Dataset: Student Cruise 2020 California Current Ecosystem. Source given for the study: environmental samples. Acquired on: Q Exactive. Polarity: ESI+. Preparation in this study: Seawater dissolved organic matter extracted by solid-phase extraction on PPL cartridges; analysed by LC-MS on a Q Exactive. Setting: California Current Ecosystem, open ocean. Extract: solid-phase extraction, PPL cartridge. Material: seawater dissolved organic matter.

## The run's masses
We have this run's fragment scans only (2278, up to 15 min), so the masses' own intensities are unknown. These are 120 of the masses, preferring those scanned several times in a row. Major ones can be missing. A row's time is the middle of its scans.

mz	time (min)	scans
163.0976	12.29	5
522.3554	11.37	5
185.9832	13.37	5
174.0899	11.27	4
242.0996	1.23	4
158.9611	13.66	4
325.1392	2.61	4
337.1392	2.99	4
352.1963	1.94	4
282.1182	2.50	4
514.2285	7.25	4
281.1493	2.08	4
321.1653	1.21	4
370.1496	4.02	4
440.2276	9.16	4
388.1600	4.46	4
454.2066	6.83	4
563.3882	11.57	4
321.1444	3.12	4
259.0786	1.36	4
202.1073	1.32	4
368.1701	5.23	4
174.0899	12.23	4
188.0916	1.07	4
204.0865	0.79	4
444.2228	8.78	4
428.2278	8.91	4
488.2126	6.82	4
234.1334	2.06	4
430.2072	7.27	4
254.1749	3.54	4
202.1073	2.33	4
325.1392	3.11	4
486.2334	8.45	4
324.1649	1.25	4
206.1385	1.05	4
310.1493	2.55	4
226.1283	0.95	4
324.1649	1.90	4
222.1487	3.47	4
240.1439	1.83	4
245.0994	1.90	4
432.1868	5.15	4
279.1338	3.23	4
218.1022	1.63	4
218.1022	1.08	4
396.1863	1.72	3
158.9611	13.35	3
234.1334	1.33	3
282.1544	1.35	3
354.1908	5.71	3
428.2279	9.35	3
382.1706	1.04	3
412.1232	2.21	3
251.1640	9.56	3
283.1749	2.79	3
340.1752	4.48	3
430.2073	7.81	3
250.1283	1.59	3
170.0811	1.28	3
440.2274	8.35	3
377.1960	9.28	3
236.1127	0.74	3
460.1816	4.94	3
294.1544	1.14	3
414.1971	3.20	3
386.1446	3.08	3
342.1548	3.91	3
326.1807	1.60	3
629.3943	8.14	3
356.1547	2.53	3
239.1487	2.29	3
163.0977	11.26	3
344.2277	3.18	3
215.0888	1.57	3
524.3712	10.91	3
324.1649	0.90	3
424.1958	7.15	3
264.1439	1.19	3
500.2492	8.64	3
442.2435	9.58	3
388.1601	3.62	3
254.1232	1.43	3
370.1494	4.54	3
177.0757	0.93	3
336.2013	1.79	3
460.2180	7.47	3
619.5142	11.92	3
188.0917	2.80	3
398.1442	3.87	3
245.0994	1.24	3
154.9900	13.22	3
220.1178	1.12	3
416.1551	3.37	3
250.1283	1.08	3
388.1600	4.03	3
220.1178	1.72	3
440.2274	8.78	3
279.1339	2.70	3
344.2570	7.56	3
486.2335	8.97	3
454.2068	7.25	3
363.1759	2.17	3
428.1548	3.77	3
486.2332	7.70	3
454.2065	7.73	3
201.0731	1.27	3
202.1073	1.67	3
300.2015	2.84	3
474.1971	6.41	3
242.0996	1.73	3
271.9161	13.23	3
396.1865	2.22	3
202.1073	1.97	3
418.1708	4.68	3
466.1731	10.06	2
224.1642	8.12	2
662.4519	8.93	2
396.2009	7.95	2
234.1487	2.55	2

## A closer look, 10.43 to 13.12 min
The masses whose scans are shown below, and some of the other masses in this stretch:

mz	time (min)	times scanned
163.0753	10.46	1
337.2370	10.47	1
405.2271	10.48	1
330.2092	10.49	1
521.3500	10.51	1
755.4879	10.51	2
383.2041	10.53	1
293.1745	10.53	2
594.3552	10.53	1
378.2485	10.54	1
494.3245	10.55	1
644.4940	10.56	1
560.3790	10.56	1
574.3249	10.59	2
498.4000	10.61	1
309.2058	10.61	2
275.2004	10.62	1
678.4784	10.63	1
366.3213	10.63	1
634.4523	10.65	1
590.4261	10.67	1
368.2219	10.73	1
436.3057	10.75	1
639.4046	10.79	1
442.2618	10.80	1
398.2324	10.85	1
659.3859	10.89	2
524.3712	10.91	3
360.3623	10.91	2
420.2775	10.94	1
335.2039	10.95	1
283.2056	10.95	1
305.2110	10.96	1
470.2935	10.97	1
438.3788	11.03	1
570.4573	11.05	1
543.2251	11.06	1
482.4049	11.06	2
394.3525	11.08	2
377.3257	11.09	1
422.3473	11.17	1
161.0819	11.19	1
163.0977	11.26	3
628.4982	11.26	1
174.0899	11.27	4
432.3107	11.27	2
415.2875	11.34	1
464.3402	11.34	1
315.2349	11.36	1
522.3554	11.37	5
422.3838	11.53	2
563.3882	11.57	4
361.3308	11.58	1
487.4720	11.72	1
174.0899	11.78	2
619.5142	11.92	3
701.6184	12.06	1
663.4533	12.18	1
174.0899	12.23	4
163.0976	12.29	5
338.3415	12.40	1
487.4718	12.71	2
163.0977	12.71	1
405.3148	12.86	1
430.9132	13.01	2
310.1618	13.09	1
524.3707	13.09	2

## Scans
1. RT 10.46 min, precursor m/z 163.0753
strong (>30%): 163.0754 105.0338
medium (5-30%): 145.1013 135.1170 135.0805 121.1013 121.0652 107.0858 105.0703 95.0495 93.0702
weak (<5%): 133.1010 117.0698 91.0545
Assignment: The ion is C10H11O2+. (p = 1.00).
Annotated peaks:
m/z 163.0754 C10H11O2+ (precursor)
m/z 135.0805 C9H11O+ (loss of CO)
m/z 121.0652 C8H9O+ (loss of C2H2O)
m/z 117.0698 C9H9+ (loss of CH2O2)
m/z 107.0858 C8H11+ (loss of C2O2)
m/z 105.0703 C8H9+ (loss of C2H2O2)
m/z 105.0338 C7H5O+ (loss of C3H6O)
m/z 95.0495 C6H7O+ (loss of C4H4O)
m/z 93.0702 C7H9+ (loss of C3H2O2)
m/z 91.0545 C7H7+ (loss of C3H4O2)

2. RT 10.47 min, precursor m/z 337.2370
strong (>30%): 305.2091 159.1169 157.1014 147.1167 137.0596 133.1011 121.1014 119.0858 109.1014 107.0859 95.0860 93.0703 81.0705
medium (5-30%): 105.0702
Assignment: The ion is C20H33O4+. (p = 1.00).
Annotated peaks:
m/z 159.1169 C12H15+
m/z 157.1014 C12H13+
m/z 147.1167 C11H15+
m/z 137.0596 C8H9O2+
m/z 133.1011 C10H13+
m/z 121.1014 C9H13+
m/z 119.0858 C9H11+
m/z 109.1014 C8H13+
m/z 107.0859 C8H11+
m/z 105.0702 C8H9+
m/z 95.0860 C7H11+
m/z 93.0703 C7H9+
m/z 81.0705 C6H9+

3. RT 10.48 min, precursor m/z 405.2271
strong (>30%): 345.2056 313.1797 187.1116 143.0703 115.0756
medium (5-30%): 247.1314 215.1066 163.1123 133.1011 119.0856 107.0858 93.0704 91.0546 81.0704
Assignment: C23H33O6+; most likely C23H32O6 as [M+H]+. No structure assigned. (p = 0.85).
Annotated peaks:
m/z 313.1797 C20H25O3+ (loss of C3H8O3)
m/z 215.1066 C14H15O2+
m/z 187.1116 C13H15O+
m/z 163.1123 C11H15O+
m/z 143.0703 C7H11O3+
m/z 133.1011 C10H13+
m/z 119.0856 C9H11+
m/z 115.0756 C6H11O2+
m/z 107.0858 C8H11+
m/z 93.0704 C7H9+
m/z 91.0546 C7H7+
m/z 81.0704 C6H9+

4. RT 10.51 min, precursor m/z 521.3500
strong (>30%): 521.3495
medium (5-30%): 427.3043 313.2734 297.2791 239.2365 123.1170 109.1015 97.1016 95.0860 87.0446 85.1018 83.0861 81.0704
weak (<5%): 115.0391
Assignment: Small ions: 123.1170 C9H15+, 115.0391 C5H7O3+, 109.1015 C8H13+, 97.1016 C7H13+, 95.0860 C7H11+, 87.0446 C4H7O2+, 85.1018 C6H13+, 83.0861 C6H11+, 81.0704 C6H9+.

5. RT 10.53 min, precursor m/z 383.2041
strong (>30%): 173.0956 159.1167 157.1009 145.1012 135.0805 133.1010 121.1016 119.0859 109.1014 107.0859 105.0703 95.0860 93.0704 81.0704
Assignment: [M+Na]+ of C18H32O7; a weak lead is Tributyl citrate, CCCCOC(=O)CC(O)(CC(=O)OCCCC)C(=O)OCCCC or something close to it. Another ion of the same compound would help confirm this. (p = 0.61).
Annotated peaks:
m/z 173.0956 C12H13O+
m/z 159.1167 C12H15+
m/z 157.1009 C12H13+
m/z 145.1012 C11H13+
m/z 135.0805 C9H11O+
m/z 133.1010 C10H13+
m/z 121.1016 C9H13+
m/z 119.0859 C9H11+
m/z 109.1014 C8H13+
m/z 107.0859 C8H11+
m/z 105.0703 C8H9+
m/z 95.0860 C7H11+
m/z 93.0704 C7H9+
m/z 81.0704 C6H9+

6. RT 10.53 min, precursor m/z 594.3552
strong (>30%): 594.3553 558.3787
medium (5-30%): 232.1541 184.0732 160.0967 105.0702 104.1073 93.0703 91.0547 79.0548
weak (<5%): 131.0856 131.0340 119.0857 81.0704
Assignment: Small ions: 131.0856 C10H11+, 105.0702 C8H9+, 104.1073 C5H14NO+, 93.0703 C7H9+, 91.0547 C7H7+, 79.0548 C6H7+.

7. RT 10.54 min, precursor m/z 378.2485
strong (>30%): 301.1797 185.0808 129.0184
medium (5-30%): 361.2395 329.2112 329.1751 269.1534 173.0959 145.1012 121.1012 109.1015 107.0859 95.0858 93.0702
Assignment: Comes out with scan 5, and together they fit one molecule, C18H32O7, as [M+Na]+ there and [M+NH4]+ here. [M+NH4]+ of C18H32O7; a weak lead is Tributyl citrate, CCCCOC(=O)CC(O)(CC(=O)OCCCC)C(=O)OCCCC or something close to it. (p = 0.62).
Annotated peaks:
m/z 185.0808 C9H13O4+
m/z 173.0959 C12H13O+
m/z 145.1012 C11H13+
m/z 129.0184 C5H5O4+
m/z 121.1012 C9H13+
m/z 109.1015 C8H13+
m/z 107.0859 C8H11+
m/z 95.0858 C7H11+
m/z 93.0702 C7H9+

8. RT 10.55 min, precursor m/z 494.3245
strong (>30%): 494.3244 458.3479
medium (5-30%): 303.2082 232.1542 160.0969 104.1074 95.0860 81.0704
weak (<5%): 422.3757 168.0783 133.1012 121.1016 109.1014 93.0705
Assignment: Small ions: 160.0969 C7H14NO3+, 104.1074 C5H14NO+, 95.0860 C7H11+, 81.0704 C6H9+.

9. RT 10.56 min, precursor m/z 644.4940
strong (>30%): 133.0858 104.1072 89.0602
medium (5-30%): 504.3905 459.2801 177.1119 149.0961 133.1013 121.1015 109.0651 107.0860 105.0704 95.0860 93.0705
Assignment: Ion formula probably C32H70NO11+. (p = 0.69).
Annotated peaks:
m/z 459.2801 C20H43O11+
m/z 177.1119 C8H17O4+
m/z 149.0961 C10H13O+
m/z 133.1013 C10H13+
m/z 133.0858 C6H13O3+
m/z 121.1015 C9H13+
m/z 109.0651 C7H9O+
m/z 107.0860 C8H11+
m/z 105.0704 C8H9+
m/z 95.0860 C7H11+
m/z 93.0705 C7H9+
m/z 89.0602 C4H9O2+

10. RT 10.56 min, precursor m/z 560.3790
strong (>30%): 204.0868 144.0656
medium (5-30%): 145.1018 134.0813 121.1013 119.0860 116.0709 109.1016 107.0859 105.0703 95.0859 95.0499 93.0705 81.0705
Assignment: Tentative formulas, best first: C29H54NO9+, score 0.82. Assuming C29H54NO9+: fragment formulas: 204.0868 C8H14NO5+, 145.1018 C11H13+, 121.1013 C9H13+, 119.0860 C9H11+, 109.1016 C8H13+, 107.0859 C8H11+, 105.0703 C8H9+, 95.0859 C7H11+, 95.0499 C6H7O+, 93.0705 C7H9+, 81.0705 C6H9+.

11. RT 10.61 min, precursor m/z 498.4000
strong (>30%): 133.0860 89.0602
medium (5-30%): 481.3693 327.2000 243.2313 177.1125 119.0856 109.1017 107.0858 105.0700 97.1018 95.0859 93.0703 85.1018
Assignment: C25H56NO8+; most likely C25H52O8 as [M+NH4]+. No structure assigned. (p = 0.95). Class: Organooxygen compounds.
Annotated peaks:
m/z 177.1125 C8H17O4+
m/z 133.0860 C6H13O3+
m/z 119.0856 C9H11+
m/z 109.1017 C8H13+
m/z 107.0858 C8H11+
m/z 105.0700 C8H9+
m/z 97.1018 C7H13+
m/z 95.0859 C7H11+
m/z 93.0703 C7H9+
m/z 89.0602 C4H9O2+
m/z 85.1018 C6H13+
Possible structures for C25H52O8 [M+NH4]+ (probability):
CCCCCCCCCCCOCCOCCOCCOCCOCCOCCOCCO 0.37
something else 0.63

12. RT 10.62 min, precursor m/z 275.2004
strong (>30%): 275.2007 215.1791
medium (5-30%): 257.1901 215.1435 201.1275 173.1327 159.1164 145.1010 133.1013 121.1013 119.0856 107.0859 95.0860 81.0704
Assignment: The ion is C18H27O2+. (p = 1.00).
Annotated peaks:
m/z 275.2007 C18H27O2+ (precursor)
m/z 257.1901 C18H25O+ (loss of H2O)
m/z 215.1791 C16H23+ (loss of C2H4O2)
m/z 215.1435 C15H19O+ (loss of C3H8O)
m/z 201.1275 C14H17O+ (loss of C4H10O)
m/z 173.1327 C13H17+
m/z 159.1164 C12H15+
m/z 145.1010 C11H13+
m/z 133.1013 C10H13+
m/z 121.1013 C9H13+
m/z 119.0856 C9H11+
m/z 107.0859 C8H11+
m/z 95.0860 C7H11+
m/z 81.0704 C6H9+

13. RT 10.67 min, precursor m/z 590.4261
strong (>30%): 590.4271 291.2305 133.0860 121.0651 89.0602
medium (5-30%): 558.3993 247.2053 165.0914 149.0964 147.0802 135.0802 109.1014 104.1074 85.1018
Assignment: The ion is C31H60NO9+. (p = 1.00).
Annotated peaks:
m/z 590.4271 C31H60NO9+ (precursor)
m/z 165.0914 C10H13O2+
m/z 149.0964 C10H13O+
m/z 147.0802 C10H11O+
m/z 135.0802 C9H11O+
m/z 121.0651 C8H9O+
m/z 109.1014 C8H13+
m/z 85.1018 C6H13+

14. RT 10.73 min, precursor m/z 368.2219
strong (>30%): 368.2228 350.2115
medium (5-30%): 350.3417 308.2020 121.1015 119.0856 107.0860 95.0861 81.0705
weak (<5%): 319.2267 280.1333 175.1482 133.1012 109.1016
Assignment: The ion is C23H30NO3+. (p = 1.00).
Annotated peaks:
m/z 368.2228 C23H30NO3+ (precursor)
m/z 350.2115 C23H28NO2+ (loss of H2O)
m/z 308.2020 C21H26NO+ (loss of C2H4O2)
m/z 280.1333 C18H18NO2+ (loss of C5H12O)
m/z 175.1482 C13H19+
m/z 133.1012 C10H13+
m/z 121.1015 C9H13+
m/z 119.0856 C9H11+
m/z 109.1016 C8H13+
m/z 107.0860 C8H11+
m/z 95.0861 C7H11+
m/z 81.0705 C6H9+

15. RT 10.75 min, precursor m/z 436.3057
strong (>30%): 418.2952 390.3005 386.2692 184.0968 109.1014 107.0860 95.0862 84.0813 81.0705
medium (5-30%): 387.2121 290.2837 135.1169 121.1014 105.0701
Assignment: The ion is C25H42NO5+. (p = 0.99).
Annotated peaks:
m/z 418.2952 C25H40NO4+ (loss of H2O)
m/z 390.3005 C24H40NO3+ (loss of CH2O2)
m/z 386.2692 C24H36NO3+
m/z 184.0968 C9H14NO3+
m/z 135.1169 C10H15+
m/z 121.1014 C9H13+
m/z 109.1014 C8H13+
m/z 107.0860 C8H11+
m/z 105.0701 C8H9+
m/z 95.0862 C7H11+
m/z 84.0813 C5H10N+
m/z 81.0705 C6H9+

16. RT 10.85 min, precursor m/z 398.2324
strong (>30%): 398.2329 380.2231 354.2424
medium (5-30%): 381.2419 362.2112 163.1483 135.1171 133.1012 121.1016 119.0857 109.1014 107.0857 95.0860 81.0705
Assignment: The ion is C24H32NO4+. (p = 0.99).
Annotated peaks:
m/z 398.2329 C24H32NO4+ (precursor)
m/z 380.2231 C24H30NO3+ (loss of H2O)
m/z 163.1483 C12H19+
m/z 135.1171 C10H15+
m/z 133.1012 C10H13+
m/z 121.1016 C9H13+
m/z 119.0857 C9H11+
m/z 109.1014 C8H13+
m/z 107.0857 C8H11+
m/z 95.0860 C7H11+
m/z 81.0705 C6H9+

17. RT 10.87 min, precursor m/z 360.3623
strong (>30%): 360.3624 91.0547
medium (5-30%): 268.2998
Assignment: The ion is C25H46N+. (p = 1.00). Class: Benzene and substituted derivatives.
Annotated peaks:
m/z 360.3624 C25H46N+ (precursor)
m/z 268.2998 C18H38N+ (loss of C7H8)
m/z 91.0547 C7H7+

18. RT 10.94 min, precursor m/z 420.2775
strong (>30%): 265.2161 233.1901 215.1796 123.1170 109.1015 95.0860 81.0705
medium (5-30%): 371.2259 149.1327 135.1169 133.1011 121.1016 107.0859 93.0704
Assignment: C21H42NO5S+; most likely C21H38O5S as [M+NH4]+. No structure assigned. (p = 0.90).
Annotated peaks:
m/z 371.2259 C20H35O4S+
m/z 265.2161 C17H29O2+
m/z 215.1796 C16H23+
m/z 149.1327 C11H17+
m/z 135.1169 C10H15+
m/z 133.1011 C10H13+
m/z 123.1170 C9H15+
m/z 121.1016 C9H13+
m/z 109.1015 C8H13+
m/z 107.0859 C8H11+
m/z 95.0860 C7H11+
m/z 93.0704 C7H9+
m/z 81.0705 C6H9+

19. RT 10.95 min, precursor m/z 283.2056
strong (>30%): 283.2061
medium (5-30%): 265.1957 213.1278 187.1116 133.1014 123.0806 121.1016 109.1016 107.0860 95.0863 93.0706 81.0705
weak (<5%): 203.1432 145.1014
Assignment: The ion is C20H27O+. (p = 1.00).
Annotated peaks:
m/z 283.2061 C20H27O+ (precursor)
m/z 265.1957 C20H25+ (loss of H2O)
m/z 213.1278 C15H17O+ (loss of C5H10)
m/z 203.1432 C14H19O+ (loss of C6H8)
m/z 187.1116 C13H15O+ (loss of C7H12)
m/z 145.1014 C11H13+
m/z 133.1014 C10H13+
m/z 123.0806 C8H11O+
m/z 121.1016 C9H13+
m/z 109.1016 C8H13+
m/z 107.0860 C8H11+
m/z 95.0863 C7H11+
m/z 93.0706 C7H9+
m/z 81.0705 C6H9+

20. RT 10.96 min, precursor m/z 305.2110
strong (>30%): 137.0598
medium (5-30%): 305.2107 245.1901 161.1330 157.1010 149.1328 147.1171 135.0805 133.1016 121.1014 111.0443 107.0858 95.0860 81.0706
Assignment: The ion is C19H29O3+. (p = 0.98).
Annotated peaks:
m/z 305.2107 C19H29O3+ (precursor)
m/z 245.1901 C17H25O+ (loss of C2H4O2)
m/z 161.1330 C12H17+
m/z 157.1010 C12H13+
m/z 149.1328 C11H17+
m/z 147.1171 C11H15+
m/z 137.0598 C8H9O2+
m/z 135.0805 C9H11O+
m/z 133.1016 C10H13+
m/z 121.1014 C9H13+
m/z 111.0443 C6H7O2+
m/z 107.0858 C8H11+
m/z 95.0860 C7H11+
m/z 81.0706 C6H9+

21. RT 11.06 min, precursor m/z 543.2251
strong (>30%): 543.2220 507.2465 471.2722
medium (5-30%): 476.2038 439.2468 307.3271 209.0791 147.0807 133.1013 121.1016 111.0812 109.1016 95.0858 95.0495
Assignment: Small ions: 133.1013 C10H13+, 121.1016 C9H13+, 111.0812 C7H11O+, 109.1016 C8H13+, 95.0858 C7H11+, 95.0495 C6H7O+.

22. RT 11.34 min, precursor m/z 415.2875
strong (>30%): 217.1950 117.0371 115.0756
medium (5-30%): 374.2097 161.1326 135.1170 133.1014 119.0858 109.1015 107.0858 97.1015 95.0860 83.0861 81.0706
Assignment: Ion formula probably C23H43O4S+. (p = 0.64).
Annotated peaks:
m/z 217.1950 C16H25+
m/z 161.1326 C12H17+
m/z 135.1170 C10H15+
m/z 133.1014 C10H13+
m/z 119.0858 C9H11+
m/z 117.0371 C5H9OS+
m/z 115.0756 C6H11O2+
m/z 109.1015 C8H13+
m/z 107.0858 C8H11+
m/z 97.1015 C7H13+
m/z 95.0860 C7H11+
m/z 83.0861 C6H11+
m/z 81.0706 C6H9+

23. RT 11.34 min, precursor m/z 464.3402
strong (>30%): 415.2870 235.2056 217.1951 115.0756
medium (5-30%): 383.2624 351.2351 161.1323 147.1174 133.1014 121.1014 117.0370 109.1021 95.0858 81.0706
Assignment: C24H50NO5S+; most likely C24H46O5S as [M+NH4]+. No structure assigned. (p = 0.82).
Annotated peaks:
m/z 383.2624 C22H39O3S+
m/z 235.2056 C16H27O+
m/z 217.1951 C16H25+
m/z 161.1323 C12H17+
m/z 147.1174 C11H15+
m/z 133.1014 C10H13+
m/z 121.1014 C9H13+
m/z 117.0370 C5H9OS+
m/z 115.0756 C6H11O2+
m/z 109.1021 C8H13+
m/z 95.0858 C7H11+
m/z 81.0706 C6H9+

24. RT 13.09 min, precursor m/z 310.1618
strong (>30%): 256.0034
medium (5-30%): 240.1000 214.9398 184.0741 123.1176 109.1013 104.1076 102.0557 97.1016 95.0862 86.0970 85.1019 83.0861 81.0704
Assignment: Small ions: 123.1176 C9H15+, 109.1013 C8H13+, 104.1076 C5H14NO+, 97.1016 C7H13+, 95.0862 C7H11+, 86.0970 C5H12N+, 83.0861 C6H11+, 81.0704 C6H9+.

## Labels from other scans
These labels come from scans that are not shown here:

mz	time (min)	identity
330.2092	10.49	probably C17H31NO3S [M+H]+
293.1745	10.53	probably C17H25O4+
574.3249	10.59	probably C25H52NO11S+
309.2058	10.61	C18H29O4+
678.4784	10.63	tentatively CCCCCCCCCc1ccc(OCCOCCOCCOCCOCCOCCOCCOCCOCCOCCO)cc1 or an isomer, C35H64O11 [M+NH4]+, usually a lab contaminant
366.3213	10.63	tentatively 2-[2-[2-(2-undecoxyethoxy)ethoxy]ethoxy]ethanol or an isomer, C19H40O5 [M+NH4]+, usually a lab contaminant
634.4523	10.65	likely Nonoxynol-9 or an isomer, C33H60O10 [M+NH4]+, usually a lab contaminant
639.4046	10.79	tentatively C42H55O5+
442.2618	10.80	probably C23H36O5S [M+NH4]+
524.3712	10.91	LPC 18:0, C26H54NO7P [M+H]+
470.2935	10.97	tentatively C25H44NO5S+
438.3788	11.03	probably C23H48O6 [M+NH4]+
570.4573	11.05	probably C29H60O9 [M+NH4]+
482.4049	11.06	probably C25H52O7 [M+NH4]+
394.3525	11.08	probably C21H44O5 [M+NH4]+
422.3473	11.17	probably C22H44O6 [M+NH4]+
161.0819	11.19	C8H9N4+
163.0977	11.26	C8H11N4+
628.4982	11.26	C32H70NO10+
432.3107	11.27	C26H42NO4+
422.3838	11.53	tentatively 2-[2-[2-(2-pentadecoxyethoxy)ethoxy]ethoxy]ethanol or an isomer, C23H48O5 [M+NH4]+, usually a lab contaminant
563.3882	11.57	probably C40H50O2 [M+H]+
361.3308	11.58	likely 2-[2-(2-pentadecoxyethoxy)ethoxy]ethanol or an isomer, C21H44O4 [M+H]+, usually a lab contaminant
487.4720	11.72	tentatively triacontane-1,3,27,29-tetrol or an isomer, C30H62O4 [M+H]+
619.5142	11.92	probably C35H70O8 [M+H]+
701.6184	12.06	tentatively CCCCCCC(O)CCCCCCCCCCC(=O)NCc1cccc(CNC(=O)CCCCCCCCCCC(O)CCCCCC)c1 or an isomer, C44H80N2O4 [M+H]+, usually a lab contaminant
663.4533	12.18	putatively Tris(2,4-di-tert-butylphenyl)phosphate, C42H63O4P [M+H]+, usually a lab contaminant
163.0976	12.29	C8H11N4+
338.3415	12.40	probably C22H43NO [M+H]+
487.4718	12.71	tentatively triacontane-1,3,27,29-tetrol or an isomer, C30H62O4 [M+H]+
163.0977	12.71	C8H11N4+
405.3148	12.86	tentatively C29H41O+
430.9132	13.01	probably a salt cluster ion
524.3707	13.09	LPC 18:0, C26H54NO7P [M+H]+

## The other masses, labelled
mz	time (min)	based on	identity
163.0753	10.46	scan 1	C10H11O2+
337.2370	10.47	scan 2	C20H33O4+
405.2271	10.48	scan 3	probably C23H32O6 [M+H]+
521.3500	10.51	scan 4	unknown
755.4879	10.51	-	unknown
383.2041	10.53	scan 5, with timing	probably [M+Na]+ of the molecule that gives 378.2485 (tentatively Tributyl citrate or an isomer), usually a lab contaminant
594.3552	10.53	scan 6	unknown
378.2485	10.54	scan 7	tentatively Tributyl citrate or an isomer, C18H32O7 [M+NH4]+, usually a lab contaminant
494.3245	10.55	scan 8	unknown
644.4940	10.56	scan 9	tentatively C32H70NO11+
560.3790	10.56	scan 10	unknown
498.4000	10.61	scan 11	probably C25H52O8 [M+NH4]+
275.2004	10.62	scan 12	C18H27O2+
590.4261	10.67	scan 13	C31H60NO9+, in a PEG-type series, so probably a contaminant
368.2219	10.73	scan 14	C23H30NO3+
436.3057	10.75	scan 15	C25H42NO5+
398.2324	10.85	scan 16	C24H32NO4+
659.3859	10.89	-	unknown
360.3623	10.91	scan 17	C25H46N+
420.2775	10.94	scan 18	probably C21H38O5S [M+NH4]+
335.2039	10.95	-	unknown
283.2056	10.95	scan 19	C20H27O+
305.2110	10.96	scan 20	C19H29O3+
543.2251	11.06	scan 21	unknown
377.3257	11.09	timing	probably [M+H]+ of the molecule that gives 394.3525 (C21H44O5)
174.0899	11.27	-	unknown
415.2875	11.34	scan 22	tentatively C23H43O4S+
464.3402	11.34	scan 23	probably C24H46O5S [M+NH4]+
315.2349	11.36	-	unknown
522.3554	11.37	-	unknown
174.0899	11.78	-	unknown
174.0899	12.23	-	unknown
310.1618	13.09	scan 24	unknown

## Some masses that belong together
- At 10.54 min, 2 masses probably come from one molecule, tentatively Tributyl citrate or an isomer (C18H32O7), usually a lab contaminant: 378.2485 [M+NH4]+ and 383.2041 [M+Na]+.
- At 11.08 min, 2 masses probably come from one molecule, C21H44O5: 394.3525 [M+NH4]+ and 377.3257 [M+H]+.